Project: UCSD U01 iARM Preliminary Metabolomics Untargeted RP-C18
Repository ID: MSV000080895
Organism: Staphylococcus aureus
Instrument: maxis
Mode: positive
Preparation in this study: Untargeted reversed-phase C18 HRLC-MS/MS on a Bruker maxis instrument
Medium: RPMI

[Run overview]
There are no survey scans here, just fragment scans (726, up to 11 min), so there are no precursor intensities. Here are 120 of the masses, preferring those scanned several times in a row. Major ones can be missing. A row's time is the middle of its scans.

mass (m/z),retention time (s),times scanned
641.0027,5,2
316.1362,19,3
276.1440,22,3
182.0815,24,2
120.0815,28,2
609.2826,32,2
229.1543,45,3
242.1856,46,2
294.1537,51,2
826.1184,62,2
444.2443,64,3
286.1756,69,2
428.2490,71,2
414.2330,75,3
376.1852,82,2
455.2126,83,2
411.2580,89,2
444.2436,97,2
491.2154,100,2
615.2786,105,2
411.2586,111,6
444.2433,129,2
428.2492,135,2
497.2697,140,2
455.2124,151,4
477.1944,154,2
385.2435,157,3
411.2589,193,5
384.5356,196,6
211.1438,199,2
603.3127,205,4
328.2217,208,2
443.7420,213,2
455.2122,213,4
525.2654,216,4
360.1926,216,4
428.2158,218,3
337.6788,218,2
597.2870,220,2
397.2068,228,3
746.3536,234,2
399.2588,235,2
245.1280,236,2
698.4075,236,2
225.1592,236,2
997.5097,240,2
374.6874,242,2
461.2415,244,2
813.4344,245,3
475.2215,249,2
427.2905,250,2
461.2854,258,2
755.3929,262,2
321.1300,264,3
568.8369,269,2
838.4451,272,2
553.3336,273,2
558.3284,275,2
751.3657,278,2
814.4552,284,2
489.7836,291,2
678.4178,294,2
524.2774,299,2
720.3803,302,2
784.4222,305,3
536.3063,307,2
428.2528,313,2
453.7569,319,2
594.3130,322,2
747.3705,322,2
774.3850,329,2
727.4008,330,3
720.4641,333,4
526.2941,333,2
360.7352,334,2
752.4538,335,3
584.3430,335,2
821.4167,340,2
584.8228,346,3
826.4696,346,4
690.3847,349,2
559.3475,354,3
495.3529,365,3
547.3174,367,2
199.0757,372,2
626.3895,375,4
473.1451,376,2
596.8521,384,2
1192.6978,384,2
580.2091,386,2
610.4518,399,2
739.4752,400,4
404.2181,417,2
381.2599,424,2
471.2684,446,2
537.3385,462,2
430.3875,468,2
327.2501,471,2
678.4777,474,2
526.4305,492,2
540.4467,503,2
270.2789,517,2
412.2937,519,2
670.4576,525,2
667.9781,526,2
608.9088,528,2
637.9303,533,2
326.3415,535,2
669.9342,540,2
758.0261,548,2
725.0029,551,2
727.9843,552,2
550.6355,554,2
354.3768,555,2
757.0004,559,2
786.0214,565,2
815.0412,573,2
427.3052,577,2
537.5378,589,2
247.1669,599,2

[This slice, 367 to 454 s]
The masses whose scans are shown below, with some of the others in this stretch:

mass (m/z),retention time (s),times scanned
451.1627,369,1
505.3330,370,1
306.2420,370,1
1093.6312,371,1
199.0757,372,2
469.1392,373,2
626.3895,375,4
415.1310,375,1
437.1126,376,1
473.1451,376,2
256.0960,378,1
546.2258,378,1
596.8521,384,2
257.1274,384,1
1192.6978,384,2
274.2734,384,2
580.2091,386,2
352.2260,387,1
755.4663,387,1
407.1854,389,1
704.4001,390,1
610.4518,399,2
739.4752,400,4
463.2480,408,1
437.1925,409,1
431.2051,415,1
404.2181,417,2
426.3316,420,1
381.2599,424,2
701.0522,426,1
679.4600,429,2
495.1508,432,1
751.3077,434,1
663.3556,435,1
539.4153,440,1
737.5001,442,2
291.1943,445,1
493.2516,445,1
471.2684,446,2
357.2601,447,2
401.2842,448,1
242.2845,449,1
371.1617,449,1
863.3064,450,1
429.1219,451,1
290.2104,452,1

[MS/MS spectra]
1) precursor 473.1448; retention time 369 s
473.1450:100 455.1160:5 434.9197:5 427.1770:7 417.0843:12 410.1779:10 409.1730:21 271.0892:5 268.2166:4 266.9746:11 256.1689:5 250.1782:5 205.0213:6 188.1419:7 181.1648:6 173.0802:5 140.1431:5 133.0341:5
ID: Losses from the precursor: C4H8 to 417.0843. Low-mass fragments fit 140.1431 C9H18N+.

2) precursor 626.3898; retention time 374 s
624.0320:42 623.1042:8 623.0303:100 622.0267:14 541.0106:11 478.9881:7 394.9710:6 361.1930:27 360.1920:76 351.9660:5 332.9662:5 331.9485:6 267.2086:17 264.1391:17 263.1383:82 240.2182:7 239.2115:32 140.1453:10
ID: Tentative composition C34H52N5O6+.
Fragment ions: 140.1453: C9H18N+; 239.2115: C14H27N2O+; 240.2182: C12H26N5+

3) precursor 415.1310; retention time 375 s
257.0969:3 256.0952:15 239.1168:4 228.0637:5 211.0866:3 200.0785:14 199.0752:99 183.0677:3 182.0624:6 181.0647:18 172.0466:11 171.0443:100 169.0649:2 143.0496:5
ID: C21H22N2O5S, seen as [M+H]+. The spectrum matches nafcillin, CCOc1ccc2ccccc2c1C(=O)NC1C(=O)N2C1SC(C)(C)C2C(=O)O (MSI level 2). Belongs to Organic acids and derivatives / Carboxylic acids and derivatives.
Fragment ions: 143.0496: C10H7O+; 211.0866: C13H11N2O+; 239.1168: C15H15N2O+; 256.0952: C15H14NO3+

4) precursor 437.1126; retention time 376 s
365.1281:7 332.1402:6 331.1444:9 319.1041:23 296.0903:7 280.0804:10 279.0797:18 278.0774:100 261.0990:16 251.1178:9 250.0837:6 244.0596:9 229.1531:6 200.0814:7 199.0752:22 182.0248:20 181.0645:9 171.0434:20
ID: Elutes with scan 3, and the two masses fit one molecule, C21H22N2O5S, as [M+H]+ there and [M+Na]+ here. That would make the ion C21H22N2NaO5S+.
Fragment ions: 250.0837: C14H13NNaO2+; 261.0990: C15H14N2NaO+; 365.1281: C19H22N2NaO2S+ loss of C2O3

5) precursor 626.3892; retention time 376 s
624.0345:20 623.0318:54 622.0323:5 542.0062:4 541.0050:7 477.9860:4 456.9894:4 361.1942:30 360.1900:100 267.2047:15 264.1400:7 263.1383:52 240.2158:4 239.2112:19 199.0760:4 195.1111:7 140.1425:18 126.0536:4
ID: Tentative composition C34H52N5O6+.
Fragment ions: 140.1425: C9H18N+; 199.0760: C13H11O2+; 239.2112: C14H27N2O+

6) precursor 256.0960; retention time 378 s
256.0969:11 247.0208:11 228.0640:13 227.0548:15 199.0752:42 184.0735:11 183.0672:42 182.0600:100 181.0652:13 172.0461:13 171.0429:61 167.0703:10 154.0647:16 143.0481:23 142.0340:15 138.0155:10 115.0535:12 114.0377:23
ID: Ion formula C15H14NO3+; adduct and structure open.
Fragment ions: 115.0535: C9H7+; 143.0481: C10H7O+; 154.0647: C11H8N+; 167.0703: C9H11O3+ loss of C6H3N; 171.0429: C11H7O2+ loss of C4H7NO; 181.0652: C13H9O+ loss of C2H5NO2; 182.0600: C12H8NO+ loss of C3H6O2; 199.0752: C13H11O2+ loss of C2H3NO; 228.0640: C13H10NO3+ loss of C2H4; 256.0969: C15H14NO3+ precursor

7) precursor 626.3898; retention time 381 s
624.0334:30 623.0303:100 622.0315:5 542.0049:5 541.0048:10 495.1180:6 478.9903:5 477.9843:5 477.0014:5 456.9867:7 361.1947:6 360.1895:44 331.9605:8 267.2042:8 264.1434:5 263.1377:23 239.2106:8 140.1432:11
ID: Tentative composition C34H52N5O6+. Some main peaks are unassigned, so the spectrum may be mixed.

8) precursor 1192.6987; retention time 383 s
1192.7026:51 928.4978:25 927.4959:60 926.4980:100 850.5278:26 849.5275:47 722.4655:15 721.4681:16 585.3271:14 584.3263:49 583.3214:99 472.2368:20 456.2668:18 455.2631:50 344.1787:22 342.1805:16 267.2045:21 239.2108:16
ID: Tentative composition C60H94N11O14+.
Fragment ions: 239.2108: C14H27N2O+; 1192.7026: C60H94N11O14+ precursor

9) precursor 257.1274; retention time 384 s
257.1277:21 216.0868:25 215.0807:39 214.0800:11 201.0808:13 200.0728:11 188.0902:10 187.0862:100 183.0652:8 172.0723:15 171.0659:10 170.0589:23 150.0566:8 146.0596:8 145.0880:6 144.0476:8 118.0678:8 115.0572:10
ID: Tentative composition C15H17N2O2+.
Fragment ions: 146.0596: C9H8NO+; 150.0566: C8H8NO2+; 170.0589: C11H8NO+ loss of C4H9NO; 187.0862: C11H11N2O+ loss of C4H6O; 200.0728: C12H10NO2+ loss of C3H7N; 215.0807: C12H11N2O2+ loss of C3H6; 257.1277: C15H17N2O2+ precursor

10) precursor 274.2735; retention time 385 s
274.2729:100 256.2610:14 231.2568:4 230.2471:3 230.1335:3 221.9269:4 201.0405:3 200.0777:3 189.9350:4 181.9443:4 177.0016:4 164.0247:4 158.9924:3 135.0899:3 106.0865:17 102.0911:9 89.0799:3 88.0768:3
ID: Tentative composition C16H36NO2+.

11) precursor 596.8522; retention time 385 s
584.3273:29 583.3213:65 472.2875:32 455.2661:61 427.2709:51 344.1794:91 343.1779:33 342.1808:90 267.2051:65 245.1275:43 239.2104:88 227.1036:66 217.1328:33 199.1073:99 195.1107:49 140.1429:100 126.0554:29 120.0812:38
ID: Low-mass fragments fit 140.1429 C9H18N+.

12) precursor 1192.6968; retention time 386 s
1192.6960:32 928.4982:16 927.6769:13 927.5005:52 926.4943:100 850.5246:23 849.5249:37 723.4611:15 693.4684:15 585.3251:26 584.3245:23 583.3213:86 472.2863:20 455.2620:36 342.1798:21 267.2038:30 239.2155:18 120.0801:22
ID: Tentative composition C60H94N11O14+.
Fragment ions: 120.0801: C8H10N+; 1192.6960: C60H94N11O14+ precursor

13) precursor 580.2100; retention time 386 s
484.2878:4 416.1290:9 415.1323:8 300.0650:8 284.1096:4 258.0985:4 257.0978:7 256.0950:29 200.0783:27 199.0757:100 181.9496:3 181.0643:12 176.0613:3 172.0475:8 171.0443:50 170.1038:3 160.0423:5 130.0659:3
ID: Tentative composition C30H34N3O7S+.
Fragment ions: 160.0423: C6H10NO2S+

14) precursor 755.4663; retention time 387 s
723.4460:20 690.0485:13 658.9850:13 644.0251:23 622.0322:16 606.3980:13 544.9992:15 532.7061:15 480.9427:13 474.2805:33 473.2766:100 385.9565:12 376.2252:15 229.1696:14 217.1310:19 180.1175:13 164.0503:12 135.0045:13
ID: Losses from the precursor: CH4O to 723.4460.

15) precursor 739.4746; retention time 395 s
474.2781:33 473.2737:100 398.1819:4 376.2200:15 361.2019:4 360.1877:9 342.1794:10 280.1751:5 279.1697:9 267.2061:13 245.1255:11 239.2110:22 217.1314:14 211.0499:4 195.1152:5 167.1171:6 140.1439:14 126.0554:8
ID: Likely formula C40H62N6O7 ([M+H]+, ion C40H63N6O7+). Class: Polypeptides.
Fragment ions: 126.0554: C6H8NO2+; 140.1439: C9H18N+; 195.1152: C10H15N2O2+; 217.1314: C8H17N4O3+; 239.2110: C14H27N2O+; 245.1255: C9H17N4O4+; 360.1877: C14H26N5O6+; 376.2200: C15H30N5O6+

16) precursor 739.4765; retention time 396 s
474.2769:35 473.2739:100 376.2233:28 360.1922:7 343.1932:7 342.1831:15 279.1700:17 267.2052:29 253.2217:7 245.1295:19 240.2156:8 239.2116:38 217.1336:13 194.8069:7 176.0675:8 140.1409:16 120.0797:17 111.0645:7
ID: Likely formula C40H62N6O7 ([M+H]+, ion C40H63N6O7+). Class: Polypeptides.
Fragment ions: 120.0797: C8H10N+; 176.0675: C5H10N3O4+; 217.1336: C13H17N2O+; 239.2116: C14H27N2O+; 245.1295: C14H17N2O2+

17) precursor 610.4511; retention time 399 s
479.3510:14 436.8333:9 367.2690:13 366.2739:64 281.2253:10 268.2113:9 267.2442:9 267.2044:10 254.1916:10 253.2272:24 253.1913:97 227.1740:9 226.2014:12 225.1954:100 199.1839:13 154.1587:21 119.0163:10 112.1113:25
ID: Low-mass fragments fit 154.1587 C10H20N+, 112.1113 C7H14N+.

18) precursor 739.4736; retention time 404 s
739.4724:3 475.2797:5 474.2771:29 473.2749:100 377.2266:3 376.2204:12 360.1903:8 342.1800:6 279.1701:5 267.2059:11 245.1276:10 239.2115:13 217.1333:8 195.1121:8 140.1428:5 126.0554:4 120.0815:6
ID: Likely formula C40H62N6O7 ([M+H]+, ion C40H63N6O7+). Class: Polypeptides.
Fragment ions: 120.0815: C8H10N+; 126.0554: C6H8NO2+; 140.1428: C9H18N+; 217.1333: C13H17N2O+; 239.2115: C14H27N2O+; 739.4724: C40H63N6O7+ precursor

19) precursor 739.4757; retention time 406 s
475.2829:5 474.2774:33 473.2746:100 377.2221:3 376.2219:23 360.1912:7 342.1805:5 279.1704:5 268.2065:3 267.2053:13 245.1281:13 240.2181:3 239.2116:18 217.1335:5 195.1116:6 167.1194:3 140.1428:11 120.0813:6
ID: Likely formula C40H62N6O7 ([M+H]+, ion C40H63N6O7+). Class: Polypeptides.
Fragment ions: 120.0813: C8H10N+; 140.1428: C9H18N+; 217.1335: C13H17N2O+; 239.2116: C14H27N2O+

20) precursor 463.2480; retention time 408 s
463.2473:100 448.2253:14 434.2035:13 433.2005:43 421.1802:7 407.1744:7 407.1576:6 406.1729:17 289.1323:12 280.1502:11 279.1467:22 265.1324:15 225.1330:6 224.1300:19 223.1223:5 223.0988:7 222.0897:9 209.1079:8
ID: Ion formula C30H31N4O+; adduct and structure open.
Fragment ions: 209.1079: C14H13N2+; 223.0988: C13H11N4+; 223.1223: C15H15N2+; 265.1324: C17H17N2O+; 289.1323: C19H17N2O+; 433.2005: C28H25N4O+ loss of C2H6; 463.2473: C30H31N4O+ precursor

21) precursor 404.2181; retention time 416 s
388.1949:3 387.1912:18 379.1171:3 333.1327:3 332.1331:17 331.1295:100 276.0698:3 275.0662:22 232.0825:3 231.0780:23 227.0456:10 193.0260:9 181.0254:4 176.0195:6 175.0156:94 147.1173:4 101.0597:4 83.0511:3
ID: Tentative composition C19H35NO6P+.
Fragment ions: 101.0597: C5H9O2+; 147.1173: C11H15+; 175.0156: C6H8O4P+; 181.0254: C5H10O5P+; 193.0260: C6H10O5P+; 231.0780: C10H16O4P+; 275.0662: C11H16O6P+; 331.1295: C15H24O6P+ loss of C4H11N; 387.1912: C19H32O6P+ loss of NH3
Structure candidates for C19H31O6P [M+NH4]+, most likely first: CC(C)(C)c1ccc(OP2(=O)OCC(CO)(CO)CO2)c(C(C)(C)C)c1 (in silico), p=16%; none of these, p=84%

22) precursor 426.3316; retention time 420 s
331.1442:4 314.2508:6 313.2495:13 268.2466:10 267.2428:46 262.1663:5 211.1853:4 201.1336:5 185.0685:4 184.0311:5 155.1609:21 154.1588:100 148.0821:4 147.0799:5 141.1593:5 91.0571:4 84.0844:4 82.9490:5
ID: Tentative composition C23H44N3O4+.
Fragment ions: 147.0799: C10H11O+; 154.1588: C10H20N+; 267.2428: C16H31N2O+; 313.2495: C17H33N2O3+

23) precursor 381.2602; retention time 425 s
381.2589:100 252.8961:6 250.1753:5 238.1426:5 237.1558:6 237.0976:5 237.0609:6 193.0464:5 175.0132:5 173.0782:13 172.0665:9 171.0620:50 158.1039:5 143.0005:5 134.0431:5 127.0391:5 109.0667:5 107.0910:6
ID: Low-mass fragments fit 109.0667 C7H9O+.

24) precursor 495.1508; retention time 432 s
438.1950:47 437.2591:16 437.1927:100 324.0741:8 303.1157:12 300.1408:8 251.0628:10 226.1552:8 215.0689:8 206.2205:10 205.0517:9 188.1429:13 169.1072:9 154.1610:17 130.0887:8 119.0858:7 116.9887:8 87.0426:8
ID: Low-mass fragments fit 154.1610 C10H20N+, 87.0426 C4H7O2+.

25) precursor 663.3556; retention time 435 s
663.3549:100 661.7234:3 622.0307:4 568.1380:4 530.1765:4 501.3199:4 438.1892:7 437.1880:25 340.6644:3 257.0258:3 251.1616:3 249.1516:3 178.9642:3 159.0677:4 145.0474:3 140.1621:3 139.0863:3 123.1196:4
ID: Ion formula C30H56NaO14+; adduct and structure open. This ion alone may not settle the call.

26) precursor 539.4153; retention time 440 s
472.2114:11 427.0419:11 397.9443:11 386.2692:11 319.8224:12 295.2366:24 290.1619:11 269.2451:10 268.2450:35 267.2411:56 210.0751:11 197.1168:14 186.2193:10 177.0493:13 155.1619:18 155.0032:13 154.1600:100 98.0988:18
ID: Low-mass fragments fit 154.1600 C10H20N+.

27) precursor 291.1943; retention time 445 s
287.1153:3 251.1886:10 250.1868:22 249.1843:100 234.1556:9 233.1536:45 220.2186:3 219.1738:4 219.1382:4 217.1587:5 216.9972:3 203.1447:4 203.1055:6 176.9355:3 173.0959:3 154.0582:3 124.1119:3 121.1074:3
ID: Ion formula C18H27O3+; adduct and structure open.
Fragment ions: 203.1055: C13H15O2+ loss of C5H12O; 203.1447: C14H19O+ loss of C4H8O2; 217.1587: C15H21O+ loss of C3H6O2; 233.1536: C15H21O2+ loss of C3H6O; 249.1843: C16H25O2+ loss of C2H2O
Structure candidates, most likely first: COC(=O)CC(O)c1cc(C(C)(C)C)c(O)c(C(C)(C)C)c1 as [M+H-H2O]+, p=8%; 1-(3,5-ditert-butyl-4-hydroxyphenyl)butane-1,3-dione, CC(=O)CC(=O)c1cc(C(C)(C)C)c(O)c(C(C)(C)C)c1 as [M+H]+, p=5%; none of these, p=87%

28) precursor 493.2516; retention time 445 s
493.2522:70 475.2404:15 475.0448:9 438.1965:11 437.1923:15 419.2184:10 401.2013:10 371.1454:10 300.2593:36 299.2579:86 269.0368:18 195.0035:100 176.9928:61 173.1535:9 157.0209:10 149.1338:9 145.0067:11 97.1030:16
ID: Likely the lipid LPG 15:0 (C21H43O9P, [M+Na]+). This scan alone may not settle the call.
Fragment ions: 97.1030: C7H13+; 149.1338: C11H17+; 173.1535: C10H21O2+; 176.9928: C3H7NaO5P+; 195.0035: C3H9NaO6P+; 299.2579: C18H35O3+; 437.1923: C17H35NaO9P+ loss of C4H8; 475.2404: C21H41NaO8P+ loss of H2O; 493.2522: C21H43NaO9P+ precursor

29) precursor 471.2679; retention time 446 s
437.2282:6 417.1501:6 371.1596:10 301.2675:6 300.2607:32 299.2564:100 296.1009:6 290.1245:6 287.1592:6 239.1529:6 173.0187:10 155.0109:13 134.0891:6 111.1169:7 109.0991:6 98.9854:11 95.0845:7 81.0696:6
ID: Comes out with scan 28, and together they fit one molecule, C21H43O9P, as [M+Na]+ there and [M+H]+ here. A weak lead: LPG 15:0, C21H43O9P, [M+H]+.
Fragment ions: 81.0696: C6H9+; 95.0845: C7H11+; 98.9854: H4O4P+; 111.1169: C8H15+; 155.0109: C3H8O5P+; 299.2564: C18H35O3+; 437.2282: C20H38O8P+

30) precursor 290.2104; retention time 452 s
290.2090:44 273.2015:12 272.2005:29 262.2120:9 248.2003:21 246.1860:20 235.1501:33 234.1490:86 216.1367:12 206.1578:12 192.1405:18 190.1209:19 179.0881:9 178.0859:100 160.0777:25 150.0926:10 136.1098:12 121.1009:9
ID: Likely formula C18H27NO2 ([M+H]+, ion C18H28NO2+).
Fragment ions: 121.1009: C9H13+; 150.0926: C9H12NO+; 160.0777: C10H10NO+; 178.0859: C10H12NO2+; 192.1405: C12H18NO+ loss of C6H10O; 216.1367: C14H18NO+ loss of C4H10O; 234.1490: C14H20NO2+ loss of C4H8; 246.1860: C16H24NO+ loss of C2H4O; 248.2003: C16H26NO+ loss of C2H2O; 272.2005: C18H26NO+ loss of H2O; 290.2090: C18H28NO2+ precursor

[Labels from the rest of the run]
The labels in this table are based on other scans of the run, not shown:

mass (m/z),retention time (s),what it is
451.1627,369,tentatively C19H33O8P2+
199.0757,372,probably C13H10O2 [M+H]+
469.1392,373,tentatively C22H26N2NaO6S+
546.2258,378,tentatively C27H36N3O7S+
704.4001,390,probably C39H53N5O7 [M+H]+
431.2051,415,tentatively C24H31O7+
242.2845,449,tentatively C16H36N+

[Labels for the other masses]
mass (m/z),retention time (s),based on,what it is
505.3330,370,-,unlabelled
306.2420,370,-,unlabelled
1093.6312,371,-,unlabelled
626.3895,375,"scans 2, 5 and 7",tentatively C34H52N5O6+
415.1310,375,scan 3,"putatively nafcillin, C21H22N2O5S [M+H]+"
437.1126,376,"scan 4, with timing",probably [M+Na]+ of the molecule that gives 415.1310 (putatively nafcillin)
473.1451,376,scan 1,unlabelled
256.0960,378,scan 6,C15H14NO3+
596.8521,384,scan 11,unlabelled
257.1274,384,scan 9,tentatively C15H17N2O2+
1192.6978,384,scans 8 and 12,tentatively C60H94N11O14+
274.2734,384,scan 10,tentatively C16H36NO2+
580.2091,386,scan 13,tentatively C30H34N3O7S+
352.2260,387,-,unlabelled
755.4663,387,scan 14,unlabelled
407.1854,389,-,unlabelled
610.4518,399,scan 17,unlabelled
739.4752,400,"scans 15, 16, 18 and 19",probably C40H62N6O7 [M+H]+
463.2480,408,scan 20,C30H31N4O+
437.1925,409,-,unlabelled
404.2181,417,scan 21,tentatively C19H35NO6P+
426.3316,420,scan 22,tentatively C23H44N3O4+
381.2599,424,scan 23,unlabelled
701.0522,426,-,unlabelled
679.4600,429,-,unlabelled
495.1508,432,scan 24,unlabelled
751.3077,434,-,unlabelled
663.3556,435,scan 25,probably C30H56NaO14+
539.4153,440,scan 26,unlabelled
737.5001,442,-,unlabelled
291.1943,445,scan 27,C18H27O3+
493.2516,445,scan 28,"likely LPG 15:0, C21H43O9P [M+Na]+"
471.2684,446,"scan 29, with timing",probably [M+H]+ of the molecule that gives 493.2516 (likely LPG 15:0)
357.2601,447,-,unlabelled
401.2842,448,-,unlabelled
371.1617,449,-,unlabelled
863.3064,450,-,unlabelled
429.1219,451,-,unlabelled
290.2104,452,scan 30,probably C18H27NO2 [M+H]+

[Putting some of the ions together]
- At 375 s, 2 masses probably come from one molecule, putatively nafcillin (C21H22N2O5S): 415.1310 [M+H]+ and 437.1126 [M+Na]+.
- At 445 s, 2 masses probably come from one molecule, likely LPG 15:0 (C21H43O9P): 493.2516 [M+Na]+ and 471.2684 [M+H]+.